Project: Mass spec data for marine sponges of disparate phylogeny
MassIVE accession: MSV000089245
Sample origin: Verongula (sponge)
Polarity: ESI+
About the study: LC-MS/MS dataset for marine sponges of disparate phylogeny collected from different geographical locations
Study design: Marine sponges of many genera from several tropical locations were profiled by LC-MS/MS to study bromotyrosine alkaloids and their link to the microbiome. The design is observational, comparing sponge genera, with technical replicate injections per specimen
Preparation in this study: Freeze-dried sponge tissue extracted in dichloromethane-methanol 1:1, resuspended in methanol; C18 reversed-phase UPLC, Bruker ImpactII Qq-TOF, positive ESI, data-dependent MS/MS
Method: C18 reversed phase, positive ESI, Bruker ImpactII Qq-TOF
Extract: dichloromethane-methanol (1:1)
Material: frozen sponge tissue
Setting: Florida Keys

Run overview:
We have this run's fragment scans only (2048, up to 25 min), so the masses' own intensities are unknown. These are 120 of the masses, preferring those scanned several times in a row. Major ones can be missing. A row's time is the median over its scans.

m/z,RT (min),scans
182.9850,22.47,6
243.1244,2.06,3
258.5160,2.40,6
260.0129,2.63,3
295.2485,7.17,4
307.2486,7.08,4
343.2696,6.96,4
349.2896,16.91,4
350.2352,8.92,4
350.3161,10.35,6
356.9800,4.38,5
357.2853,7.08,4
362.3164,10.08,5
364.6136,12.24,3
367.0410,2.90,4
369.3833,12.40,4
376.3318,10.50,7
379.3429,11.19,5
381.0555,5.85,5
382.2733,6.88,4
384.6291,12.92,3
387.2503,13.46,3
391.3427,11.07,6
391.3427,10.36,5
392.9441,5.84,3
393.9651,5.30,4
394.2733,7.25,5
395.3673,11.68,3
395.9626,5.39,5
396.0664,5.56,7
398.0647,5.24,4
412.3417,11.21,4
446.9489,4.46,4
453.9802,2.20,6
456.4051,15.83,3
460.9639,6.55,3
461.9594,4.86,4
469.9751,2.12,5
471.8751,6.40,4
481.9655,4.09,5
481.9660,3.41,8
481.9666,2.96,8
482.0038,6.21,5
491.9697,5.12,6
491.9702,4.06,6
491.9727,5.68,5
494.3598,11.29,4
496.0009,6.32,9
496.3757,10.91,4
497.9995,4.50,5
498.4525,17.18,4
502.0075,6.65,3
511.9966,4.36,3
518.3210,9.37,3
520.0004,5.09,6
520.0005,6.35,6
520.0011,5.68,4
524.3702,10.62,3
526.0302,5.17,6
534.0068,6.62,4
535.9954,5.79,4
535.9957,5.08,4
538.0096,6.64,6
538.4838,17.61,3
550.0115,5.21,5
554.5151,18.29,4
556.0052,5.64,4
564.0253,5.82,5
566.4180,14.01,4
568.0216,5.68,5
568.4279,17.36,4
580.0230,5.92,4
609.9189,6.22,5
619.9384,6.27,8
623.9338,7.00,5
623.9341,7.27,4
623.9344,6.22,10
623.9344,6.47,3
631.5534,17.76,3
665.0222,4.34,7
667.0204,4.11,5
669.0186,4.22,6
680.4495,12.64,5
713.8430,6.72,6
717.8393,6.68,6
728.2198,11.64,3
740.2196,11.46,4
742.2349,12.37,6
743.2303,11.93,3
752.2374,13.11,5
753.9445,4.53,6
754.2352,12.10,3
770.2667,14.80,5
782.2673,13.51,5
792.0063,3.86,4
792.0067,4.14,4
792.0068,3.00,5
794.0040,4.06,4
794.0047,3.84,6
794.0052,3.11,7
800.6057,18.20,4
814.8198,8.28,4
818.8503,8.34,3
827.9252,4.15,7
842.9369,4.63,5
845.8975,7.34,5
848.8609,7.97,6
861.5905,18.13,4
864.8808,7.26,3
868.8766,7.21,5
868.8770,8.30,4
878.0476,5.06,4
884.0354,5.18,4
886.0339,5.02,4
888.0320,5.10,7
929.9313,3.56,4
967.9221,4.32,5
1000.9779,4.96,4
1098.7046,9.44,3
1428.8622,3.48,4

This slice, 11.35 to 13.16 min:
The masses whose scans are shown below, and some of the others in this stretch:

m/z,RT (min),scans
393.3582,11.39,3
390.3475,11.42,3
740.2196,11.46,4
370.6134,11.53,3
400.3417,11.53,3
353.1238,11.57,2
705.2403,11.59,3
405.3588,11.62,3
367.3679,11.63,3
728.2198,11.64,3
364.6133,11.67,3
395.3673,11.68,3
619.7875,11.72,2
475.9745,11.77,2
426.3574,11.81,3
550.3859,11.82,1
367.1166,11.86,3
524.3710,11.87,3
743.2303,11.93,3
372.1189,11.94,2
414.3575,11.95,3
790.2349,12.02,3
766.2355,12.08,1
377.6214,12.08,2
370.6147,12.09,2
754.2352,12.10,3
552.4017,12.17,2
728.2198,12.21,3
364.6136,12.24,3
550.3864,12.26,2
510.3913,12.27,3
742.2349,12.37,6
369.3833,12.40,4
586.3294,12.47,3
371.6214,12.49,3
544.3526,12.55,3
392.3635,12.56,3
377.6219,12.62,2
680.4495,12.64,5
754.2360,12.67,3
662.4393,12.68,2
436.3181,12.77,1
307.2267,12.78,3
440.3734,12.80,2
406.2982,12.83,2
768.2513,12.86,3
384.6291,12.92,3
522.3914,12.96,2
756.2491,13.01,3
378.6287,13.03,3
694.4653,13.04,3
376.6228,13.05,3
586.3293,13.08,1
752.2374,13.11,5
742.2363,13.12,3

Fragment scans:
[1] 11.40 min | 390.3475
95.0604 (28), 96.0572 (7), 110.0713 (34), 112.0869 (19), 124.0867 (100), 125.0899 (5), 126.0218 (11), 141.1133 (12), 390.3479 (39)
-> [M+H]+ of C24H43N3O; probably histamine-C19:1, CCCCCCCCC=CCCCCCCCCC(=O)NCCc1ncc[nH]1 or a near isomer.
Annotated peaks:
m/z 95.0604 C5H7N2+
m/z 110.0713 C5H8N3+
m/z 112.0869 C5H10N3+
m/z 124.0867 C6H10N3+
m/z 390.3479 C24H44N3O+ (precursor)
Structure candidates, most likely first:
histamine-C19:1, CCCCCCCCC=CCCCCCCCCC(=O)NCCc1ncc[nH]1 as [M+H]+ (39%)
3-(1H-imidazol-5-yl)-2-(octadecylamino)propanoic acid, CCCCCCCCCCCCCCCCCCNC(Cc1cnc[nH]1)C(=O)O as [M+H-H2O]+ (3%)
something else (58%)

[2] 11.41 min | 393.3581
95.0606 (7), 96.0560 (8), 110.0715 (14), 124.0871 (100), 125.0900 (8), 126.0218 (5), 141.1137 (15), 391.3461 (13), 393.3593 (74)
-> Ion C23H45N4O+, likely [M+H]+ of C23H44N4O; structure open.
Annotated peaks:
m/z 95.0606 C5H7N2+
m/z 96.0560 C4H6N3+
m/z 110.0715 C5H8N3+
m/z 124.0871 C6H10N3+
m/z 141.1137 C6H13N4+
m/z 393.3593 C23H45N4O+ (precursor)
Structure candidates for C23H44N4O [M+H]+, most likely first:
CCCCCCCCCCCCCCCCC(=O)NCCCc1cnc(N)[nH]1 (in silico) (22%)
something else (78%)

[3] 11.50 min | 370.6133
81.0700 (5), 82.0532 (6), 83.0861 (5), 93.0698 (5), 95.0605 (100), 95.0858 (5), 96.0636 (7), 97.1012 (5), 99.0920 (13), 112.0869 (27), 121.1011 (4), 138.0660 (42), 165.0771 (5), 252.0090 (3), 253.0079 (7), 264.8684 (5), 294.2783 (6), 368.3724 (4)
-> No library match. Formula: undetermined. Small ions: 138.0660 C6H8N3O+, 112.0869 C5H10N3+, 99.0920 C5H11N2+, 95.0605 C5H7N2+, 83.0861 C6H11+.

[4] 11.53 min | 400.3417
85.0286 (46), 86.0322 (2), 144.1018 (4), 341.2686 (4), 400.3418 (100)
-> acylcarnitine; CAR 16:0; C23H45NO4; [M+H]+.
Annotated peaks:
m/z 85.0286 C4H5O2+
m/z 144.1018 C7H14NO2+
m/z 341.2686 C20H37O4+
m/z 400.3418 C23H46NO4+ (precursor)

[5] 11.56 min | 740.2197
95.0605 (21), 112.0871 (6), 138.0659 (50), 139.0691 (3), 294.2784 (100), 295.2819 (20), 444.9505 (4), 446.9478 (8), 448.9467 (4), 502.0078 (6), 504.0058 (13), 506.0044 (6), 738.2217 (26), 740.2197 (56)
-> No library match. Formula: undetermined. Small ions: 138.0659 C6H8N3O+, 112.0871 C5H10N3+, 95.0605 C5H7N2+.

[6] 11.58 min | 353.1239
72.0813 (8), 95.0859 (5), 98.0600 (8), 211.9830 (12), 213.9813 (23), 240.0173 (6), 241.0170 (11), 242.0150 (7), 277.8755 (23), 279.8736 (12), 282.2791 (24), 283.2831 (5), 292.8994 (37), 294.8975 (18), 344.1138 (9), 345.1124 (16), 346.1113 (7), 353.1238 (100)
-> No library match. Formula: undetermined. Small ions: 95.0859 C7H11+, 72.0813 C4H10N+.

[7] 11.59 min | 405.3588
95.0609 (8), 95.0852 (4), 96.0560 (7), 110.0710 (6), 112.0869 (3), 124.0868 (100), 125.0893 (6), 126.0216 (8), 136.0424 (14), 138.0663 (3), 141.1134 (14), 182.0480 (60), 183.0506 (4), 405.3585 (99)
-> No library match. Formula: undetermined. Small ions: 141.1134 C6H13N4+, 124.0868 C6H10N3+, 110.0710 C5H8N3+, 95.0609 C5H7N2+.

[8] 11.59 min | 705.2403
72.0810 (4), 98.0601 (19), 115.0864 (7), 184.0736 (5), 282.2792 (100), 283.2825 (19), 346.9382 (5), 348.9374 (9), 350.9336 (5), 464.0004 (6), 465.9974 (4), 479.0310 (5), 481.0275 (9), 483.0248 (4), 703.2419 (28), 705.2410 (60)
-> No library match. Formula: undetermined. Small ions: 115.0864 C5H11N2O+, 98.0601 C5H8NO+.

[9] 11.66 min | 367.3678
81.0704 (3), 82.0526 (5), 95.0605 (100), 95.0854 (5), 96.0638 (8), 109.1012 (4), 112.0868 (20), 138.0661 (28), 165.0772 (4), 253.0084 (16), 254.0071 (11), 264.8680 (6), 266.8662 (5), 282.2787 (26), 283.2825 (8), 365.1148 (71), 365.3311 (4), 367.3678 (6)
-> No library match. Formula: undetermined. Small ions: 138.0661 C6H8N3O+, 112.0868 C5H10N3+, 95.0854 C7H11+, 95.0605 C5H7N2+.

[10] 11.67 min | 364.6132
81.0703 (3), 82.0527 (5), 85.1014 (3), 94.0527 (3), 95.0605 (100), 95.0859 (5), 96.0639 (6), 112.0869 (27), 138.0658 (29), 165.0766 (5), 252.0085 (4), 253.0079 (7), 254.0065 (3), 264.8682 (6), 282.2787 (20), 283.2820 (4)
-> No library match. Formula: undetermined. Small ions: 138.0658 C6H8N3O+, 112.0869 C5H10N3+, 95.0605 C5H7N2+.

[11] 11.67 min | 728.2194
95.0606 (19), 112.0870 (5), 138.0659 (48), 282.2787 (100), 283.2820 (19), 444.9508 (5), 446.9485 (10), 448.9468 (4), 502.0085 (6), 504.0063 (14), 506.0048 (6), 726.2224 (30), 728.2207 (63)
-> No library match. Formula: undetermined. Small ions: 138.0659 C6H8N3O+, 95.0606 C5H7N2+.

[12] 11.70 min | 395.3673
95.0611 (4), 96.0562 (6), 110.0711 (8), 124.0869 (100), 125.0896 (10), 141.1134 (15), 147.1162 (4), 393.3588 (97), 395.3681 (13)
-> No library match. Formula: undetermined. Small ions: 141.1134 C6H13N4+, 124.0869 C6H10N3+, 110.0711 C5H8N3+.

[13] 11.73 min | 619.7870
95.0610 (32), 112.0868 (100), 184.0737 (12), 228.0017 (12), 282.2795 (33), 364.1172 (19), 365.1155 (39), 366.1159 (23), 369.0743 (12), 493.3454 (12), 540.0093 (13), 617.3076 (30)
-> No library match. Formula: undetermined. Small ions: 112.0868 C5H10N3+, 95.0610 C5H7N2+.

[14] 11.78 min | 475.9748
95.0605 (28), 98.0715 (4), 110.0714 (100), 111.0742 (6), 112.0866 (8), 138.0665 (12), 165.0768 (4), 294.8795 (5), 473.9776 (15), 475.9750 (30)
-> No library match. Formula: undetermined. Small ions: 112.0866 C5H10N3+, 110.0714 C5H8N3+, 95.0605 C5H7N2+.

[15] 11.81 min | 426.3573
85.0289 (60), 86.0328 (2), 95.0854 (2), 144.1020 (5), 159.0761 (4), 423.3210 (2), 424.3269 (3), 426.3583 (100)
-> The ion is C25H48NO4+. Class: Fatty Acyls.
Annotated peaks:
m/z 85.0289 C4H5O2+
m/z 144.1020 C7H14NO2+
m/z 426.3583 C25H48NO4+ (precursor)

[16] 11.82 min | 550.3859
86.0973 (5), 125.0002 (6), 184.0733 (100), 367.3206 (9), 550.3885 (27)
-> Ion C28H57NO7P+, likely [M+H]+ of C28H56NO7P; structure open. Class: Glycerophospholipids.
Annotated peaks:
m/z 86.0973 C5H12N+
m/z 125.0002 C2H6O4P+
m/z 184.0733 C5H15NO4P+
m/z 367.3206 C23H43O3+
m/z 550.3885 C28H57NO7P+ (precursor)

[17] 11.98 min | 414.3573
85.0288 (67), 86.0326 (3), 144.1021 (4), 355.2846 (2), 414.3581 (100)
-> Level 3: CAR 17:0 | C24H47NO4 | [M+H]+.
Annotated peaks:
m/z 85.0288 C4H5O2+
m/z 144.1021 C7H14NO2+
m/z 414.3581 C24H48NO4+ (precursor)

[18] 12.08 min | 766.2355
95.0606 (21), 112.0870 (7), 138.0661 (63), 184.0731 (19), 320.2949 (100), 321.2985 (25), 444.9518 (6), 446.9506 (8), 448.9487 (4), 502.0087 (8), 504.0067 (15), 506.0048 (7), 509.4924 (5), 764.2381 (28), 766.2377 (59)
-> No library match. Formula: undetermined. Small ions: 138.0661 C6H8N3O+, 112.0870 C5H10N3+, 95.0606 C5H7N2+.

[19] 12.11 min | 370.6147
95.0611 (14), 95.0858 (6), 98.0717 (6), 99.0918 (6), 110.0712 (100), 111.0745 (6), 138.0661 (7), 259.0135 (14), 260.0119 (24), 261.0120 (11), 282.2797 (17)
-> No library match. Formula: undetermined. Small ions: 138.0661 C6H8N3O+, 110.0712 C5H8N3+, 99.0918 C5H11N2+, 95.0858 C7H11+, 95.0611 C5H7N2+.

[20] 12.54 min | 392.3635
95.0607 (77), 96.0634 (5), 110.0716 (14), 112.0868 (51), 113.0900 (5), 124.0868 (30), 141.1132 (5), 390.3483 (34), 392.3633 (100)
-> Ion C24H46N3O+, likely [M+H]+ of C24H45N3O; structure open. Class: Fatty Acyls.
Annotated peaks:
m/z 95.0607 C5H7N2+
m/z 110.0716 C5H8N3+
m/z 112.0868 C5H10N3+
m/z 124.0868 C6H10N3+
m/z 392.3633 C24H46N3O+ (precursor)

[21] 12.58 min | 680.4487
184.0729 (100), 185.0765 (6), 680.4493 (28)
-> The ion is C34H67NO10P+. Class: Glycerophospholipids.
Annotated peaks:
m/z 184.0729 C5H15NO4P+
m/z 680.4493 C34H67NO10P+ (precursor)

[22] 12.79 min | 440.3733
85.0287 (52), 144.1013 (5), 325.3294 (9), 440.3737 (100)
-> Ion formula probably C26H50NO4+. Class: Fatty Acyls.
Annotated peaks:
m/z 85.0287 C4H5O2+
m/z 144.1013 C7H14NO2+
m/z 440.3737 C26H50NO4+ (precursor)

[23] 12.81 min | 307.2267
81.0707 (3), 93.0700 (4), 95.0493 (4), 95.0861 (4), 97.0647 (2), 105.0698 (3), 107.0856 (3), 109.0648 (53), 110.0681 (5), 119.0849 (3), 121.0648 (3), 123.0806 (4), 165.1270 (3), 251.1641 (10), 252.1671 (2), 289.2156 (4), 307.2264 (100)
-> The ion is C19H31O3+.
Annotated peaks:
m/z 81.0707 C6H9+
m/z 93.0700 C7H9+
m/z 95.0493 C6H7O+
m/z 95.0861 C7H11+
m/z 97.0647 C6H9O+
m/z 105.0698 C8H9+
m/z 107.0856 C8H11+
m/z 109.0648 C7H9O+
m/z 119.0849 C9H11+
m/z 121.0648 C8H9O+
m/z 123.0806 C8H11O+
m/z 165.1270 C11H17O+
m/z 251.1641 C15H23O3+
m/z 289.2156 C19H29O2+
m/z 307.2264 C19H31O3+ (precursor)

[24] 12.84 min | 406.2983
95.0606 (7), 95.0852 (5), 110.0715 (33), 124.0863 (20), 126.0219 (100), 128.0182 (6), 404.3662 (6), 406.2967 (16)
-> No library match. Formula: undetermined. Small ions: 124.0863 C6H10N3+, 95.0852 C7H11+, 95.0606 C5H7N2+.

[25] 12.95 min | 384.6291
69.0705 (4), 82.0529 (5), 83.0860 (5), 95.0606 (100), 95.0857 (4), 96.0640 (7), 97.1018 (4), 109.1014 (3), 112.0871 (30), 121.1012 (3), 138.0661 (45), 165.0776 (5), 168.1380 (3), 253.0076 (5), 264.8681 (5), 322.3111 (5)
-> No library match. Formula: undetermined. Small ions: 138.0661 C6H8N3O+, 95.0606 C5H7N2+.

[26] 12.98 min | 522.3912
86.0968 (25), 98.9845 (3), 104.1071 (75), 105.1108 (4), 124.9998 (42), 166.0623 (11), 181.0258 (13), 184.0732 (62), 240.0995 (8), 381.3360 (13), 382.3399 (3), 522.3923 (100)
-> Lipid LPC O-19:1 (C27H56NO6P, [M+H]+); chains and positions are not fixed.
Annotated peaks:
m/z 86.0968 C5H12N+
m/z 98.9845 H4O4P+
m/z 104.1071 C5H14NO+
m/z 124.9998 C2H6O4P+
m/z 166.0623 C5H13NO3P+
m/z 181.0258 C5H10O5P+
m/z 184.0732 C5H15NO4P+
m/z 240.0995 C8H19NO5P+
m/z 381.3360 C24H45O3+
m/z 522.3923 C27H57NO6P+ (precursor)

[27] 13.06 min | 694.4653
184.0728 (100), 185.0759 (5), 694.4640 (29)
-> The ion is C35H69NO10P+. Class: Glycerophospholipids.
Annotated peaks:
m/z 184.0728 C5H15NO4P+
m/z 694.4640 C35H69NO10P+ (precursor)

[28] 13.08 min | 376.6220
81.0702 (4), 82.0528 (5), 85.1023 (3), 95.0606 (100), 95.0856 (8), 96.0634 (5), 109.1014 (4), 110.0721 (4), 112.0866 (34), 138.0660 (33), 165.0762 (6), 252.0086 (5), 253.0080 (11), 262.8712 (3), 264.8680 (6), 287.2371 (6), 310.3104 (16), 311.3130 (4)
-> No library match. Formula: undetermined. Small ions: 138.0660 C6H8N3O+, 112.0866 C5H10N3+, 95.0856 C7H11+, 95.0606 C5H7N2+.

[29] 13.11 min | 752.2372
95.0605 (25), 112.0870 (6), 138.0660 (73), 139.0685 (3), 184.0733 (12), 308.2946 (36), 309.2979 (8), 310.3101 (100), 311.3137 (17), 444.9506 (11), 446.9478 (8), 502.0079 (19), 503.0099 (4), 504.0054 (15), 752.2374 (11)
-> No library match. Formula: undetermined. Small ions: 138.0660 C6H8N3O+, 112.0870 C5H10N3+, 95.0605 C5H7N2+.

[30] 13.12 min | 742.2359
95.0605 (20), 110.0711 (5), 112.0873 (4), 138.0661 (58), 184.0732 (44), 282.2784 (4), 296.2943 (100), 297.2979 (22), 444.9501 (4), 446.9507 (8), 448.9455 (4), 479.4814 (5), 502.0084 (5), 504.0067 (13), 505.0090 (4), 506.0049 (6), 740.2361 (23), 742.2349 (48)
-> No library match. Formula: undetermined. Small ions: 138.0661 C6H8N3O+, 95.0605 C5H7N2+.

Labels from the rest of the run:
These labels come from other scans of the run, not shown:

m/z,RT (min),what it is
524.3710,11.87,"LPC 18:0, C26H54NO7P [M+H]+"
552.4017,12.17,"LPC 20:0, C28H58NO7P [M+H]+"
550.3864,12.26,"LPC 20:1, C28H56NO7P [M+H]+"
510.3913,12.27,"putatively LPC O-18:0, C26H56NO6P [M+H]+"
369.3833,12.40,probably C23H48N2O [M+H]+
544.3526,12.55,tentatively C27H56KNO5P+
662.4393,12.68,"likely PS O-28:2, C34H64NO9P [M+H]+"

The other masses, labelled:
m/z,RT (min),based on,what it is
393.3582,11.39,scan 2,probably C23H44N4O [M+H]+
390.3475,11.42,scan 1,"likely histamine-C19:1 or an isomer, C24H43N3O [M+H]+"
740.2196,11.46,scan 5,unlabelled
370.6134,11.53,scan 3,unlabelled
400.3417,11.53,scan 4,"CAR 16:0, C23H45NO4 [M+H]+"
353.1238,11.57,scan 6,unlabelled
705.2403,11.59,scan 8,unlabelled
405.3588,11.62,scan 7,unlabelled
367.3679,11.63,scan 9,unlabelled
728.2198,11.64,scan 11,unlabelled
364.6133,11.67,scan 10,unlabelled
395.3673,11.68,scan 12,unlabelled
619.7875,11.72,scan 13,unlabelled
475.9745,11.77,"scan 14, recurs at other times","unlabelled (perhaps background, or a peak's tail)"
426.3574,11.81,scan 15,C25H48NO4+
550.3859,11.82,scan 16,probably C28H56NO7P [M+H]+
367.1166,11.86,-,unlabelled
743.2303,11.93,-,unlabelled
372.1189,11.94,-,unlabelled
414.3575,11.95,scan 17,"CAR 17:0, C24H47NO4 [M+H]+"
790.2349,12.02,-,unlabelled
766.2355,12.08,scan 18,unlabelled
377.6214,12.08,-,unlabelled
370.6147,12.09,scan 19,unlabelled
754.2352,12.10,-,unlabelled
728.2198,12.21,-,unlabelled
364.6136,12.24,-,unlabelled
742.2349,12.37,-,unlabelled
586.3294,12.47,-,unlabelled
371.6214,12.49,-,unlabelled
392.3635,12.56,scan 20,probably C24H45N3O [M+H]+
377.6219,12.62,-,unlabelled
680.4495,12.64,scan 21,C34H67NO10P+
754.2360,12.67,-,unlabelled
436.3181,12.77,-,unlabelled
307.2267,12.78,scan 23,C19H31O3+
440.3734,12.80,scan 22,tentatively C26H50NO4+
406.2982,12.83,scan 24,unlabelled
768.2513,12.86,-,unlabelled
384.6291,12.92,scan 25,unlabelled
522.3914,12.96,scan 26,"LPC O-19:1, C27H56NO6P [M+H]+"
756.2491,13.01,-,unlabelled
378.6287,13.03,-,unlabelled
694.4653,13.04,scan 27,C35H69NO10P+
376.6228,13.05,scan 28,unlabelled
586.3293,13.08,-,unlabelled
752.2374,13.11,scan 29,unlabelled
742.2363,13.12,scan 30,unlabelled